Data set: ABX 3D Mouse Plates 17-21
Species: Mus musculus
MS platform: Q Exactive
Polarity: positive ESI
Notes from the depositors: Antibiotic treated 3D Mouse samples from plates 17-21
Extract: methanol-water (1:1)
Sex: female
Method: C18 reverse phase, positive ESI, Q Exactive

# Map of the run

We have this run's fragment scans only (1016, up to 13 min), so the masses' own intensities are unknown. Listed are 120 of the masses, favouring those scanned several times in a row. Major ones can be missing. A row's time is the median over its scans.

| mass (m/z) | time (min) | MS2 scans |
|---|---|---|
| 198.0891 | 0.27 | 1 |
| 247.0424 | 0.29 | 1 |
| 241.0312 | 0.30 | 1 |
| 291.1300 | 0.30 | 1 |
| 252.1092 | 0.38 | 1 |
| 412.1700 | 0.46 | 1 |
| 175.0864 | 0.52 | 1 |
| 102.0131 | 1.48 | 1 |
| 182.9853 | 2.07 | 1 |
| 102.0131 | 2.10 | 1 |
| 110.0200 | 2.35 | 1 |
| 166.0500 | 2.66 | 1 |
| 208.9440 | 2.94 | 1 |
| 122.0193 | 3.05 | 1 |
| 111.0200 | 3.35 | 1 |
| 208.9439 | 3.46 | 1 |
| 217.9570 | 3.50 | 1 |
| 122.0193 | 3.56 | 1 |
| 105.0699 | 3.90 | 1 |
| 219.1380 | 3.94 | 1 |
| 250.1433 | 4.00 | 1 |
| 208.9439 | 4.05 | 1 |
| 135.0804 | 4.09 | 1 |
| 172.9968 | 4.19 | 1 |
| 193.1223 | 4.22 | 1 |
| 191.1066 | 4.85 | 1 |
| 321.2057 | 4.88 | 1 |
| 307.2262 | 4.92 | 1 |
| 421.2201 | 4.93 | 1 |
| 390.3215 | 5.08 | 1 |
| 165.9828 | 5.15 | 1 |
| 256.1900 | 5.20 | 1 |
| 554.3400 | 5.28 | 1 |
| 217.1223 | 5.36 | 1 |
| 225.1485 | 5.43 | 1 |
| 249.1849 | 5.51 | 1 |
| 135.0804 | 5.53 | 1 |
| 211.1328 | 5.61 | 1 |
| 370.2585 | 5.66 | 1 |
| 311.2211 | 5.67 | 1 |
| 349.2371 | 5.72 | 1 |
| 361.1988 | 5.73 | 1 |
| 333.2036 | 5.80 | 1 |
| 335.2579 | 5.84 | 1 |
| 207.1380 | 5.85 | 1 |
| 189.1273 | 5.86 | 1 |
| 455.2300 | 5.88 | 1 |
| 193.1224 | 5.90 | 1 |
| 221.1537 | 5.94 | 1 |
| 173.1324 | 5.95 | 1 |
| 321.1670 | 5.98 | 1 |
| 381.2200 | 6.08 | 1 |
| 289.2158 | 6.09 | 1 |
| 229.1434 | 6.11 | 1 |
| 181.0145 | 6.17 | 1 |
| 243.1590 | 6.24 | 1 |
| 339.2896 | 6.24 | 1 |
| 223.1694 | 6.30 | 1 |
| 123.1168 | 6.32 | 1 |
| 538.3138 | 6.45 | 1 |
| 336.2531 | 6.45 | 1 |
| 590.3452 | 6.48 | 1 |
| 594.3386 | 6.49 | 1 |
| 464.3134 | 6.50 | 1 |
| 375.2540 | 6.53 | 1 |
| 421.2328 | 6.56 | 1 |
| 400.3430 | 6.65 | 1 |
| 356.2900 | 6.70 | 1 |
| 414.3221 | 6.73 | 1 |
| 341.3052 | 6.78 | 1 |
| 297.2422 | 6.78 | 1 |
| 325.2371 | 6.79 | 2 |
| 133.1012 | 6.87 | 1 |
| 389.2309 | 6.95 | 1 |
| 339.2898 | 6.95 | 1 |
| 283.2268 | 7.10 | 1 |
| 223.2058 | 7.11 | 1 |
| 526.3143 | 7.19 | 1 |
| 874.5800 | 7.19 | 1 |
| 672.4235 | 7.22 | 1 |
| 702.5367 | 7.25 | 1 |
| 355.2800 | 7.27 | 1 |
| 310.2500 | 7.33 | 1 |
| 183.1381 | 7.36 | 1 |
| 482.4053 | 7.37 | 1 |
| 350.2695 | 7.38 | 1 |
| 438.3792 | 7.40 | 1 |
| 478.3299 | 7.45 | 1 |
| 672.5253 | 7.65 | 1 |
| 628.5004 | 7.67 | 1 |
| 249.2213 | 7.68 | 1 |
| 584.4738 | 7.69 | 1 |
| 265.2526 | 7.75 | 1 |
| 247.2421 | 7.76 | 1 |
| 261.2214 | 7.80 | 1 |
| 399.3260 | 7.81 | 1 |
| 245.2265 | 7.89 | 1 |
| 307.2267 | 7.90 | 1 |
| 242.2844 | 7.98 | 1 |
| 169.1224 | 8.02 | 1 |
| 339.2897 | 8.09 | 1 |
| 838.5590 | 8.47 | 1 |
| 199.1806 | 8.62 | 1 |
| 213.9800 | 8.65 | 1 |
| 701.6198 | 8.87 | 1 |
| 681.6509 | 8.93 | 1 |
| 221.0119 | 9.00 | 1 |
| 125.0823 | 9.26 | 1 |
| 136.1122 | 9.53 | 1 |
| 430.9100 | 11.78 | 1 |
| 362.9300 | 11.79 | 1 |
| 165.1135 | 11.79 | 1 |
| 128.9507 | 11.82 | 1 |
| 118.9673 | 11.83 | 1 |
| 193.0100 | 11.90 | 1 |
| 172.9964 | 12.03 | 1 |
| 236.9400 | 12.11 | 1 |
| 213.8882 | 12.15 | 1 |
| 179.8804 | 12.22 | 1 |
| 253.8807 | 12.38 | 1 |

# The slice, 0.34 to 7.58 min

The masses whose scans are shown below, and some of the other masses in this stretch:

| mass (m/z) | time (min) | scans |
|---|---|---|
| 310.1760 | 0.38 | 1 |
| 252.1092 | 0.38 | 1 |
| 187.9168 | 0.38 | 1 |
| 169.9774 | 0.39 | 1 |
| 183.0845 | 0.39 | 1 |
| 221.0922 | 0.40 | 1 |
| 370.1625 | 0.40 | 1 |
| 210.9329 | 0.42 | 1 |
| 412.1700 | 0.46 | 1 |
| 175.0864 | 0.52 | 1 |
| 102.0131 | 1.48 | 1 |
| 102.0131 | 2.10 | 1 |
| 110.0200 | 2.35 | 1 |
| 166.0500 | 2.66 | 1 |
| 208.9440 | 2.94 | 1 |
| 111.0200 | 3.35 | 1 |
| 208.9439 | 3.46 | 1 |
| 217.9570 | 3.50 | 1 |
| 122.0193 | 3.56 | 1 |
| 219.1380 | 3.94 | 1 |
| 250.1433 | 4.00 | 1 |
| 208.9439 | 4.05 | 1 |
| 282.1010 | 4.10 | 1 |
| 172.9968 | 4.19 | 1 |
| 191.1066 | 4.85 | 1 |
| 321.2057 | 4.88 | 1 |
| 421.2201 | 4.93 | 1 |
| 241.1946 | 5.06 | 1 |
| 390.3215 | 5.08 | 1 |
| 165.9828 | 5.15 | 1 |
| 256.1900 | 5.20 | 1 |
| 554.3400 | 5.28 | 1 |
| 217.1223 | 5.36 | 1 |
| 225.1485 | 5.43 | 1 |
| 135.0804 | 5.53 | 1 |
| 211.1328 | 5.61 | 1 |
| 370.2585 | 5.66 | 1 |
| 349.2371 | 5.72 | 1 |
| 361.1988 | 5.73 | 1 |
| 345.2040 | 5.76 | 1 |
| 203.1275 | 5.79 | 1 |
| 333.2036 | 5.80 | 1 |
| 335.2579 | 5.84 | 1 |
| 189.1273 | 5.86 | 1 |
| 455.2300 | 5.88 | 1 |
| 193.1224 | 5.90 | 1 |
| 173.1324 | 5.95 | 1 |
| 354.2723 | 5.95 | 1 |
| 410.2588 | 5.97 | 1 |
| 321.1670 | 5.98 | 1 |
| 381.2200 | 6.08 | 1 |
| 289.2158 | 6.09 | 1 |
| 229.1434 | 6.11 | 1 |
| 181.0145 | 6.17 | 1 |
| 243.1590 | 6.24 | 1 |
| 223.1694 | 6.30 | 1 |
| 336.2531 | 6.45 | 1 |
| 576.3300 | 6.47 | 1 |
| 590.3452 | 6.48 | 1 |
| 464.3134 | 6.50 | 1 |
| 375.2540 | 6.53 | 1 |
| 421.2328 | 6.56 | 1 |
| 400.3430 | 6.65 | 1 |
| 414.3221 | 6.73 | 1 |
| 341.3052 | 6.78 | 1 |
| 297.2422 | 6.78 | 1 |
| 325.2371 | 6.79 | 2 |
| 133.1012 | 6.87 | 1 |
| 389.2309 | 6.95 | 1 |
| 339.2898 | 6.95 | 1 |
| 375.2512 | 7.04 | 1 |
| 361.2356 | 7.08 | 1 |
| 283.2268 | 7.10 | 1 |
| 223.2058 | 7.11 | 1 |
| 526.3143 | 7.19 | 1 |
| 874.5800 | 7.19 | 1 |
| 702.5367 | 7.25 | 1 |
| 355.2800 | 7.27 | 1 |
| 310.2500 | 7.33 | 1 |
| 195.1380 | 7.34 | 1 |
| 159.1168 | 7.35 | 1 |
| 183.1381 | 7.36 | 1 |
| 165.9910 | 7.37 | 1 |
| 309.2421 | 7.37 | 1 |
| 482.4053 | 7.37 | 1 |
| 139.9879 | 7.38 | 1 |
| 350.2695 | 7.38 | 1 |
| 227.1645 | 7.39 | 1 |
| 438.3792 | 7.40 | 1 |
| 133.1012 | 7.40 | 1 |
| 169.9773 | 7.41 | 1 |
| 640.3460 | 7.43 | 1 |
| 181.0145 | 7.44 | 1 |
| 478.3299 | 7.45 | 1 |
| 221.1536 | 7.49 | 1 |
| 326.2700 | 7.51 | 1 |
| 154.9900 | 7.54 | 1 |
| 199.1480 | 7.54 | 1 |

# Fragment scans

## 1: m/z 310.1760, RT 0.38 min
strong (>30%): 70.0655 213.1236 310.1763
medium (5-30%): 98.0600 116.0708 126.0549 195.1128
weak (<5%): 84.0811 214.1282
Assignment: [M+H]+ of C15H23N3O4; probably Pro-Pro-Pro, O=C(O)C1CCCN1C(=O)C1CCCN1C(=O)C1CCCN1 or a near isomer. Likely class: Polypeptides.
Annotated peaks: 70.0655 C4H8N+; 98.0600 C5H8NO+; 116.0708 C5H10NO2+ (C10H14N2O2 lost); 126.0549 C6H8NO2+ (C9H16N2O2 lost); 195.1128 C10H15N2O2+ (C5H9NO2 lost); 213.1236 C10H17N2O3+ (C5H7NO lost); 310.1763 C15H24N3O4+ precursor

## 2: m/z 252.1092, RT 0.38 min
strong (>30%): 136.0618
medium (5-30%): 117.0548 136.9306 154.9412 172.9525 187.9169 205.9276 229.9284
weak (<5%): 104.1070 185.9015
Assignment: [M+H]+ of C10H13N5O3; a weak lead is Deoxyadenosine, Nc1ncnc2c1ncn2C1CC(O)C(CO)O1 or something close to it.
Candidates for C10H13N5O3 [M+H]+, with the chance of each: Deoxyadenosine, Nc1ncnc2c1ncn2C1CC(O)C(CO)O1 (0.27); other (0.73)
Annotated peaks: 117.0548 C5H9O3+ (C5H5N5 lost); 136.0618 C5H6N5+ (C5H8O3 lost)

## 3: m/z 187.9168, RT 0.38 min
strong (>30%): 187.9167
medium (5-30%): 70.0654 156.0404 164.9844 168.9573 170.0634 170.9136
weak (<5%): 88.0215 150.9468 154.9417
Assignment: No formula scored well. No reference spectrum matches.

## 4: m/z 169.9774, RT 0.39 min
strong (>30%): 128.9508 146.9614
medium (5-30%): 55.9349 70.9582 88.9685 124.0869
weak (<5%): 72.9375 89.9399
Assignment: Likely inorganic or metal-containing ion.

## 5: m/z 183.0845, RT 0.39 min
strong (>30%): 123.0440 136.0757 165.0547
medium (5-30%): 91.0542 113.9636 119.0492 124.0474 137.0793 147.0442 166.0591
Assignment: [M+H]+ of C9H11NO3, probably Tyrosine, NC(Cc1ccc(O)cc1)C(=O)O. Likely class: Carboxylic acids and derivatives. What was isolated is the M+1 isotope of that ion.

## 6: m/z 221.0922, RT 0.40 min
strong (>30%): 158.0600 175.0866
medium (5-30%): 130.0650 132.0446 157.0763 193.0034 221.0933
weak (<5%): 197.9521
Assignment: Tentatively Oxindolylalanine, NC(CC1C(=O)Nc2ccccc21)C(=O)O (C11H12N2O3, [M+H]+). Likely class: Indoles and derivatives.
Candidates for C11H12N2O3 [M+H]+, with the chance of each: Oxindolylalanine, NC(CC1C(=O)Nc2ccccc21)C(=O)O (0.64); O=C(O)C1CC2c3ccccc3NOC2N1 (0.04); 2-(3-amino-2-oxo-3,4-dihydro-1H-quinolin-4-yl)acetic acid, NC1C(=O)Nc2ccccc2C1CC(=O)O (0.04); O=C(O)C1CC2(O)c3ccccc3NC2N1 (0.03); other (0.25)
Annotated peaks: 130.0650 C9H8N+ (C2H5NO3 lost); 132.0446 C8H6NO+ (C3H7NO2 lost); 157.0763 C10H9N2+ (CH2O2 + H2O lost); 158.0600 C10H8NO+ (CH5NO2 lost); 175.0866 C10H11N2O+ (CH2O2 lost); 221.0933 C11H13N2O3+ precursor

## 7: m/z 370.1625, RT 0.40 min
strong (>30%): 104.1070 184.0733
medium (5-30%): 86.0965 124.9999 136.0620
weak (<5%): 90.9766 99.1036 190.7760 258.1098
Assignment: A weak lead: LPC 6:1;O, C14H28NO8P, [M+H]+.
Annotated peaks: 86.0965 C5H12N+; 104.1070 C5H14NO+; 124.9999 C2H6O4P+; 184.0733 C5H15NO4P+ (C9H14O4 lost); 258.1098 C8H21NO6P+ (C6H8O2 lost)

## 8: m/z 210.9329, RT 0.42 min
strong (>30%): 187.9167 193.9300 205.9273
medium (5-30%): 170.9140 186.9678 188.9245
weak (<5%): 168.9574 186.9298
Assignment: Likely inorganic or metal-containing ion.

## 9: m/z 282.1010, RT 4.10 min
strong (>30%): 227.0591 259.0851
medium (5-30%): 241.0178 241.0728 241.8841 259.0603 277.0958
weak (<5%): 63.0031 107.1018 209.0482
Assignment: Likely metal adduct ion.

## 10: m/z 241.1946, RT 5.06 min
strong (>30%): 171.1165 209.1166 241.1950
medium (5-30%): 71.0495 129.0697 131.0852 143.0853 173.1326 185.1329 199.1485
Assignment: The ion is C18H25+.
Annotated peaks: 129.0697 C10H9+ (C8H16 lost); 131.0852 C10H11+ (C8H14 lost); 143.0853 C11H11+ (C7H14 lost); 171.1165 C13H15+ (C5H10 lost); 173.1326 C13H17+ (C5H8 lost); 185.1329 C14H17+ (C4H8 lost); 199.1485 C15H19+ (C3H6 lost); 241.1950 C18H25+ precursor

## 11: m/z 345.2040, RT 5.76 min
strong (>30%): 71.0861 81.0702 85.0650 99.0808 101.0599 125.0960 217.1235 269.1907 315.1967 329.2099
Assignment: Ion formula probably C19H30NaO4+.
Annotated peaks: 71.0861 C5H11+; 81.0702 C6H9+; 85.0650 C5H9O+; 99.0808 C6H11O+; 101.0599 C5H9O2+; 125.0960 C8H13O+; 269.1907 C19H25O+

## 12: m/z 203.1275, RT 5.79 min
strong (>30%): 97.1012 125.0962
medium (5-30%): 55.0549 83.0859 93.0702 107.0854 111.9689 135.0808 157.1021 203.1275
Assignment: Tentatively COC(=O)CCCCCCCC(=O)O (C10H18O4, [M+H]+).
Candidates for C10H18O4 [M+H]+, with the chance of each: COC(=O)CCCCCCCC(=O)O (0.63); Sebacic acid, O=C(O)CCCCCCCCC(=O)O (0.09); other (0.28)
Annotated peaks: 55.0549 C4H7+ (C6H12O4 lost); 83.0859 C6H11+ (C4H8O4 lost); 93.0702 C7H9+; 97.1012 C7H13+ (C3H6O4 lost); 107.0854 C8H11+; 125.0962 C8H13O+ (C2H6O3 lost); 135.0808 C9H11O+; 203.1275 C10H19O4+ precursor

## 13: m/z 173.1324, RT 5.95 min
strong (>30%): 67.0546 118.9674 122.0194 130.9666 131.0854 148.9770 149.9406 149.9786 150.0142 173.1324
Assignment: The ion is C13H17+. A better scan would help confirm this. Some main peaks are unassigned, so the spectrum may be mixed.

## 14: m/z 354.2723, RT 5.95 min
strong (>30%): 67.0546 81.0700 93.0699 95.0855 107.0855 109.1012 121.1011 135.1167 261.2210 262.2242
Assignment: A weak lead: MG 18:3, C21H36O4, [M+H]+. What was isolated is the M+1 isotope of that ion.

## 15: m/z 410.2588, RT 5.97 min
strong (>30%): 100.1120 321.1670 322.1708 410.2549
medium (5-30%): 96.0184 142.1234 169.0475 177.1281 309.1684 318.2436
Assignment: Ion formula probably C21H38NaO6+. What was isolated is the M+1 isotope of that ion.

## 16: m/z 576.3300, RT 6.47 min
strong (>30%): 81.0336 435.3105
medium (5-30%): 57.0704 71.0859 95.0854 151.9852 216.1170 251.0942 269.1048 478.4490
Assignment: Likely formula C28H50NO9P ([M+H]+, ion C28H51NO9P+). Likely class: Glycerophospholipids.
Candidates for C28H50NO9P [M+H]+, with the chance of each: CCCCCCCCCCCCCCCC(=O)OCC(COP(=O)(O)OCCN)OC(=O)CCc1ccco1 (in silico) (0.20); other (0.80)
Annotated peaks: 57.0704 C4H9+; 71.0859 C5H11+; 81.0336 C5H5O+; 95.0854 C7H11+; 269.1048 C16H15NO3+•; 435.3105 C26H43O5+ (C2H8NO4P lost)

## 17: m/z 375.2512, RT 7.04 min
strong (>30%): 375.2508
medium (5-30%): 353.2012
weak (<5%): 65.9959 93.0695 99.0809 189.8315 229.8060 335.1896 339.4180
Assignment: Fragments with one fitting formula: 99.0809 C6H11O+, 93.0695 C7H9+. No formula scored well. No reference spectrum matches.

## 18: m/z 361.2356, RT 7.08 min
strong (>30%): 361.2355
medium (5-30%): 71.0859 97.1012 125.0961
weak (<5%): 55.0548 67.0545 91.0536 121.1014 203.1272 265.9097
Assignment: Ion formula probably C20H34NaO4+. A better scan would help confirm this.
Annotated peaks: 55.0548 C4H7+; 67.0545 C5H7+; 71.0859 C5H11+; 91.0536 C7H7+; 97.1012 C7H13+; 121.1014 C9H13+; 125.0961 C8H13O+; 203.1272 C10H19O4+ (C10H15Na lost); 361.2355 C20H34NaO4+ precursor

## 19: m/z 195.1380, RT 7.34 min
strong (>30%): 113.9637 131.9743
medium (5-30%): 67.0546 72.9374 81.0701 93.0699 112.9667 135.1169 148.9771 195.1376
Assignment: Likely formula C12H18O2 ([M+H]+, ion C12H19O2+). Some main peaks are unassigned, so the spectrum may be mixed.

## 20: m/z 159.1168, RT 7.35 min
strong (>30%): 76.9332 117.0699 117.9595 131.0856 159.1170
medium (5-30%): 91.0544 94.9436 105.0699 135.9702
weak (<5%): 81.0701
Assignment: Comes out with scan 19, and together they fit one molecule, C12H18O2, as [M+H]+ there and [M+H-2H2O]+ here. The ion is then C12H15+.

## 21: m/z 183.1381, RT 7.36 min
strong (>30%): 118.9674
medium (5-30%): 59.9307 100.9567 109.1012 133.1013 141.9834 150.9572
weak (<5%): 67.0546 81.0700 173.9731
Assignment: Ion formula probably C11H19O2+. Some main peaks are unassigned, so the spectrum may be mixed.

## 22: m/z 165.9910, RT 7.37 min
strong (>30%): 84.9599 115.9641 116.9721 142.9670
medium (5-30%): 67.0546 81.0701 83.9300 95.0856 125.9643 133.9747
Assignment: Likely inorganic or metal-containing ion.

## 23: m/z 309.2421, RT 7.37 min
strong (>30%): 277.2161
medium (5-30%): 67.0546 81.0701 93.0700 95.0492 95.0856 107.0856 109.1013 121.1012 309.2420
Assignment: Probably FA 18:3;O methyl ester, C19H32O3, as [M+H]+.
Annotated peaks: 67.0546 C5H7+; 81.0701 C6H9+; 93.0700 C7H9+; 95.0492 C6H7O+; 95.0856 C7H11+; 107.0856 C8H11+; 109.1013 C8H13+; 121.1012 C9H13+ (C10H20O3 lost); 277.2161 C18H29O2+ (CH4O lost); 309.2420 C19H33O3+ precursor

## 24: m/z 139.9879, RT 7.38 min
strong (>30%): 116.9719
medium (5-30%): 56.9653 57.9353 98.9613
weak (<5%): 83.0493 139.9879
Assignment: Likely inorganic or metal-containing ion. A better scan would help confirm this.

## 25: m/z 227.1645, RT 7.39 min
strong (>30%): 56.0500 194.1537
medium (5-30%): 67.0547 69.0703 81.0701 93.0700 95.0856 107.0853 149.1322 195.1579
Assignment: Ion formula probably C13H23O3+.

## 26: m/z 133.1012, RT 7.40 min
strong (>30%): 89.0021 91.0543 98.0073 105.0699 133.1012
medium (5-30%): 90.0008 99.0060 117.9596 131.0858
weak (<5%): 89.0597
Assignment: The ion is C10H13+.

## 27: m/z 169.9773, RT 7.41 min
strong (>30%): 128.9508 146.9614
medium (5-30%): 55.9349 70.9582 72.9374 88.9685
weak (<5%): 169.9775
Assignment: Likely inorganic or metal-containing ion.

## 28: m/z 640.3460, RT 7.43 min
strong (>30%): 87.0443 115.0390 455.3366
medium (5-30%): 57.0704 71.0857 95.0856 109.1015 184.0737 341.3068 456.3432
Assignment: A weak lead: PS 23:1;O2, C29H54NO12P, [M+H]+.
Annotated peaks: 57.0704 C4H9+; 71.0857 C5H11+; 87.0443 C4H7O2+; 95.0856 C7H11+; 109.1015 C8H13+; 115.0390 C5H7O3+; 184.0737 C5H15NO4P+; 341.3068 C24H39N+•; 455.3366 C26H47O6+ (C3H8NO6P lost); 456.3432 C22H51NO6P+ (C7H4O6 lost)

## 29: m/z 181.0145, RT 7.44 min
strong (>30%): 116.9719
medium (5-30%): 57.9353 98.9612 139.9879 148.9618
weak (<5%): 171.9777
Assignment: Likely inorganic or metal-containing ion.

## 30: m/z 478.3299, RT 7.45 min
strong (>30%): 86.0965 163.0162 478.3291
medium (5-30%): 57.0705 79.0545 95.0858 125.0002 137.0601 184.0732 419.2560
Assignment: Probably LPC 16:0, C24H50NO7P, as [M+H-H2O]+.
Annotated peaks: 57.0705 C4H9+; 79.0545 C6H7+; 86.0965 C5H12N+; 95.0858 C7H11+; 125.0002 C2H6O4P+; 137.0601 C8H9O2+; 163.0162 C5H8O4P+; 184.0732 C5H15NO4P+; 419.2560 C21H40O6P+ (C3H9N lost); 478.3291 C24H49NO6P+ precursor

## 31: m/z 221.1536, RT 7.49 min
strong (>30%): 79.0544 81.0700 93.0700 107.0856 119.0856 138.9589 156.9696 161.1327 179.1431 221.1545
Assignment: The ion is C14H21O2+.
Annotated peaks: 79.0544 C6H7+ (C8H14O2 lost); 81.0700 C6H9+ (C8H12O2 lost); 93.0700 C7H9+ (C7H12O2 lost); 107.0856 C8H11+ (C6H10O2 lost); 119.0856 C9H11+ (C5H10O2 lost); 161.1327 C12H17+ (C2H4O2 lost); 179.1431 C12H19O+ (C2H2O lost); 221.1545 C14H21O2+ precursor

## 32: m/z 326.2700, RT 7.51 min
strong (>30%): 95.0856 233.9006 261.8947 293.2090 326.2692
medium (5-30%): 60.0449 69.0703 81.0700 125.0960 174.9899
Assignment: Ion formula probably C19H36NO3+. A better scan would help confirm this.
Annotated peaks: 60.0449 C2H6NO+; 69.0703 C5H9+; 81.0700 C6H9+; 95.0856 C7H11+; 125.0960 C8H13O+; 326.2692 C19H36NO3+ precursor

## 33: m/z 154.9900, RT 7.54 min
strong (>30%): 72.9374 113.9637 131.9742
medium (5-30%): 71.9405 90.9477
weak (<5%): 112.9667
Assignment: Likely inorganic or metal-containing ion.

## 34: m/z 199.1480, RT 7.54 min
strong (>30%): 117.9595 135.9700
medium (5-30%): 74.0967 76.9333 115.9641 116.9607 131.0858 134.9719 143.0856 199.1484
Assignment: Ion formula probably C15H19+. This spectrum alone may not be enough to confirm it. Some main peaks are unassigned, so the spectrum may be mixed.

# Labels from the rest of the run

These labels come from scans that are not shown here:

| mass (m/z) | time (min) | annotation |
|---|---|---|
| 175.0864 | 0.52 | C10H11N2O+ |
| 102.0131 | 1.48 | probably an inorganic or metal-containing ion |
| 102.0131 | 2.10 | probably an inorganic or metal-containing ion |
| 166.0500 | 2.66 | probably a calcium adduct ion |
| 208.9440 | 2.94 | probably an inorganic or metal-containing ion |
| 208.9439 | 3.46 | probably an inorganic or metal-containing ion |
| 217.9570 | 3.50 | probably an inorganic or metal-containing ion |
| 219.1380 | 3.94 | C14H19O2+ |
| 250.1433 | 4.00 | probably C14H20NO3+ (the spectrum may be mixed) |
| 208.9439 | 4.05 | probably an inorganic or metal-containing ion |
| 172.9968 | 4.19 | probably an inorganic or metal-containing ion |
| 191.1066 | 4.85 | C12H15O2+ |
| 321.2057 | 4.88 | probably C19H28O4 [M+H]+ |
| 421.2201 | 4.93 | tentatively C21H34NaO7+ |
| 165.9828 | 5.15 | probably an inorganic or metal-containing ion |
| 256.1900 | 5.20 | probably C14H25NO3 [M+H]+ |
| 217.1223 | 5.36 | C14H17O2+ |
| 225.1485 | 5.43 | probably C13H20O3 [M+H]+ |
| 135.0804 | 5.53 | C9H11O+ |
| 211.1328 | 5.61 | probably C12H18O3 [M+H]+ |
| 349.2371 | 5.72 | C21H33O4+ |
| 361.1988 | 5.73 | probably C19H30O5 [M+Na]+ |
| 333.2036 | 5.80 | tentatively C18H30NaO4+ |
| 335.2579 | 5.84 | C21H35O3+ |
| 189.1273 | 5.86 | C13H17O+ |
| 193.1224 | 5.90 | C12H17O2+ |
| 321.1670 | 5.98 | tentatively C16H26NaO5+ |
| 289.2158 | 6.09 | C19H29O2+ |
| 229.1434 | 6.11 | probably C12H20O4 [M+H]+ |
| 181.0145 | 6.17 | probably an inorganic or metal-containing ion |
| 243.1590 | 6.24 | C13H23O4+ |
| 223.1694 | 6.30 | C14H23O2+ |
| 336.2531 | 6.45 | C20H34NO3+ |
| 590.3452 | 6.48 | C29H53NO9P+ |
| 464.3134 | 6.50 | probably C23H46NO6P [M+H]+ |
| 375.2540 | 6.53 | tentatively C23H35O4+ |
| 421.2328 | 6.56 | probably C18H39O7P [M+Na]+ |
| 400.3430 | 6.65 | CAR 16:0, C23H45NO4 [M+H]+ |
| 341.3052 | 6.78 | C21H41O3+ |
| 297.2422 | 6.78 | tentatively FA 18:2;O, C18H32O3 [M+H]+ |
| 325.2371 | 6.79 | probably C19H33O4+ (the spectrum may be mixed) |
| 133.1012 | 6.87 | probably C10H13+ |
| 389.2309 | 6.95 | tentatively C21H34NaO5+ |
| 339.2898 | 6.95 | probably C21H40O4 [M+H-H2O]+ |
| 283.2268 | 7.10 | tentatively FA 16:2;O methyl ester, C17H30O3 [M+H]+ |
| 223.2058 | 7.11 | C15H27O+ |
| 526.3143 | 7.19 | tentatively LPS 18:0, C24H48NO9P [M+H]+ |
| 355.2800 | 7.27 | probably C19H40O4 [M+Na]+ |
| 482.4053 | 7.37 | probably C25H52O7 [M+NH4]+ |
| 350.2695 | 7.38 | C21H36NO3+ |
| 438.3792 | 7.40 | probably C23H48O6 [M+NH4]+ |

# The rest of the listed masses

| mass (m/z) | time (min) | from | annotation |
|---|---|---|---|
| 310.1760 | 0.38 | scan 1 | likely Pro-Pro-Pro or an isomer, C15H23N3O4 [M+H]+ |
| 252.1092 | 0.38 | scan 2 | tentatively Deoxyadenosine or an isomer, C10H13N5O3 [M+H]+ |
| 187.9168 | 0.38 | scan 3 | unknown |
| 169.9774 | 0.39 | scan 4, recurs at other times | probably an inorganic or metal-containing ion (perhaps background, or a peak's tail) |
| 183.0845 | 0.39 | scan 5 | perhaps an isotope peak of C9H12NO3+ |
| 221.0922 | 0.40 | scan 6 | tentatively Oxindolylalanine, C11H12N2O3 [M+H]+ |
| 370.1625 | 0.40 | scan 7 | tentatively LPC 6:1;O, C14H28NO8P [M+H]+ |
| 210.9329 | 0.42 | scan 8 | probably an inorganic or metal-containing ion |
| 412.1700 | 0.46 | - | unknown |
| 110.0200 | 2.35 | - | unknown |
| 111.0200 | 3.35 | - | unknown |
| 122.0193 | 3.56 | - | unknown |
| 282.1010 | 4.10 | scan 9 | probably a metal adduct ion |
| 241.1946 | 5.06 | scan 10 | C18H25+ |
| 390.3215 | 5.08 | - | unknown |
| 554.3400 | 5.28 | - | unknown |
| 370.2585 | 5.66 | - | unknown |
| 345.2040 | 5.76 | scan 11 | tentatively C19H30NaO4+ |
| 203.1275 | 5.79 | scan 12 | tentatively COC(=O)CCCCCCCC(=O)O, C10H18O4 [M+H]+ |
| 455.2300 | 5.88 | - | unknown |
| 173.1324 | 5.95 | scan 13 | probably C13H17+ (the spectrum may be mixed) |
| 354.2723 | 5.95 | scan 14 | perhaps an isotope peak of C21H37O4+ |
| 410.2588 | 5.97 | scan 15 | perhaps an isotope peak of C21H38NaO6+ |
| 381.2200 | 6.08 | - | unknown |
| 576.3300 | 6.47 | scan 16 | probably C28H50NO9P [M+H]+ |
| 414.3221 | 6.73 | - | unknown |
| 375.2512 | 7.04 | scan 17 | unknown |
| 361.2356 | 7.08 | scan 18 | tentatively C20H34NaO4+ |
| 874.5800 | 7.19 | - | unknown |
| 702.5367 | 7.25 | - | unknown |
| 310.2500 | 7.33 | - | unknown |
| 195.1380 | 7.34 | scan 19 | probably C12H18O2 [M+H]+ (the spectrum may be mixed) |
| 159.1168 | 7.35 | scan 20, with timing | probably [M+H-2H2O]+ of the molecule that gives 195.1380 (C12H18O2) |
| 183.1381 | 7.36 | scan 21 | tentatively C11H19O2+ (the spectrum may be mixed) |
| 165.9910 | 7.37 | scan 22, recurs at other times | probably an inorganic or metal-containing ion (perhaps background, or a peak's tail) |
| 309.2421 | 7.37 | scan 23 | likely FA 18:3;O methyl ester, C19H32O3 [M+H]+ |
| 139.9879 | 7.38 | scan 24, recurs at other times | probably an inorganic or metal-containing ion (perhaps background, or a peak's tail) |
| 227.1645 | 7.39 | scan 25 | tentatively C13H23O3+ |
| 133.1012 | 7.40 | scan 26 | probably C10H13+ |
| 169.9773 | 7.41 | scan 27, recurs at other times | probably an inorganic or metal-containing ion (perhaps background, or a peak's tail) |
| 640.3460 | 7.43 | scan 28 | tentatively PS 23:1;O2, C29H54NO12P [M+H]+ |
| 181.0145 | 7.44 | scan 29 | probably an inorganic or metal-containing ion |
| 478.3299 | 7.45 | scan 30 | likely LPC 16:0, C24H50NO7P [M+H-H2O]+ |
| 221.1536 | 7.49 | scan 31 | C14H21O2+ |
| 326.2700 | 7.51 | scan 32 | tentatively C19H36NO3+ |
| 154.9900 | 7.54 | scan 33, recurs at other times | probably an inorganic or metal-containing ion (perhaps background, or a peak's tail) |
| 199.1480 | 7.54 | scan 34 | tentatively C15H19+ (the spectrum may be mixed) |

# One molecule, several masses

- At 7.34 min, 2 masses probably come from one molecule, C12H18O2: 195.1380 [M+H]+ and 159.1168 [M+H-2H2O]+.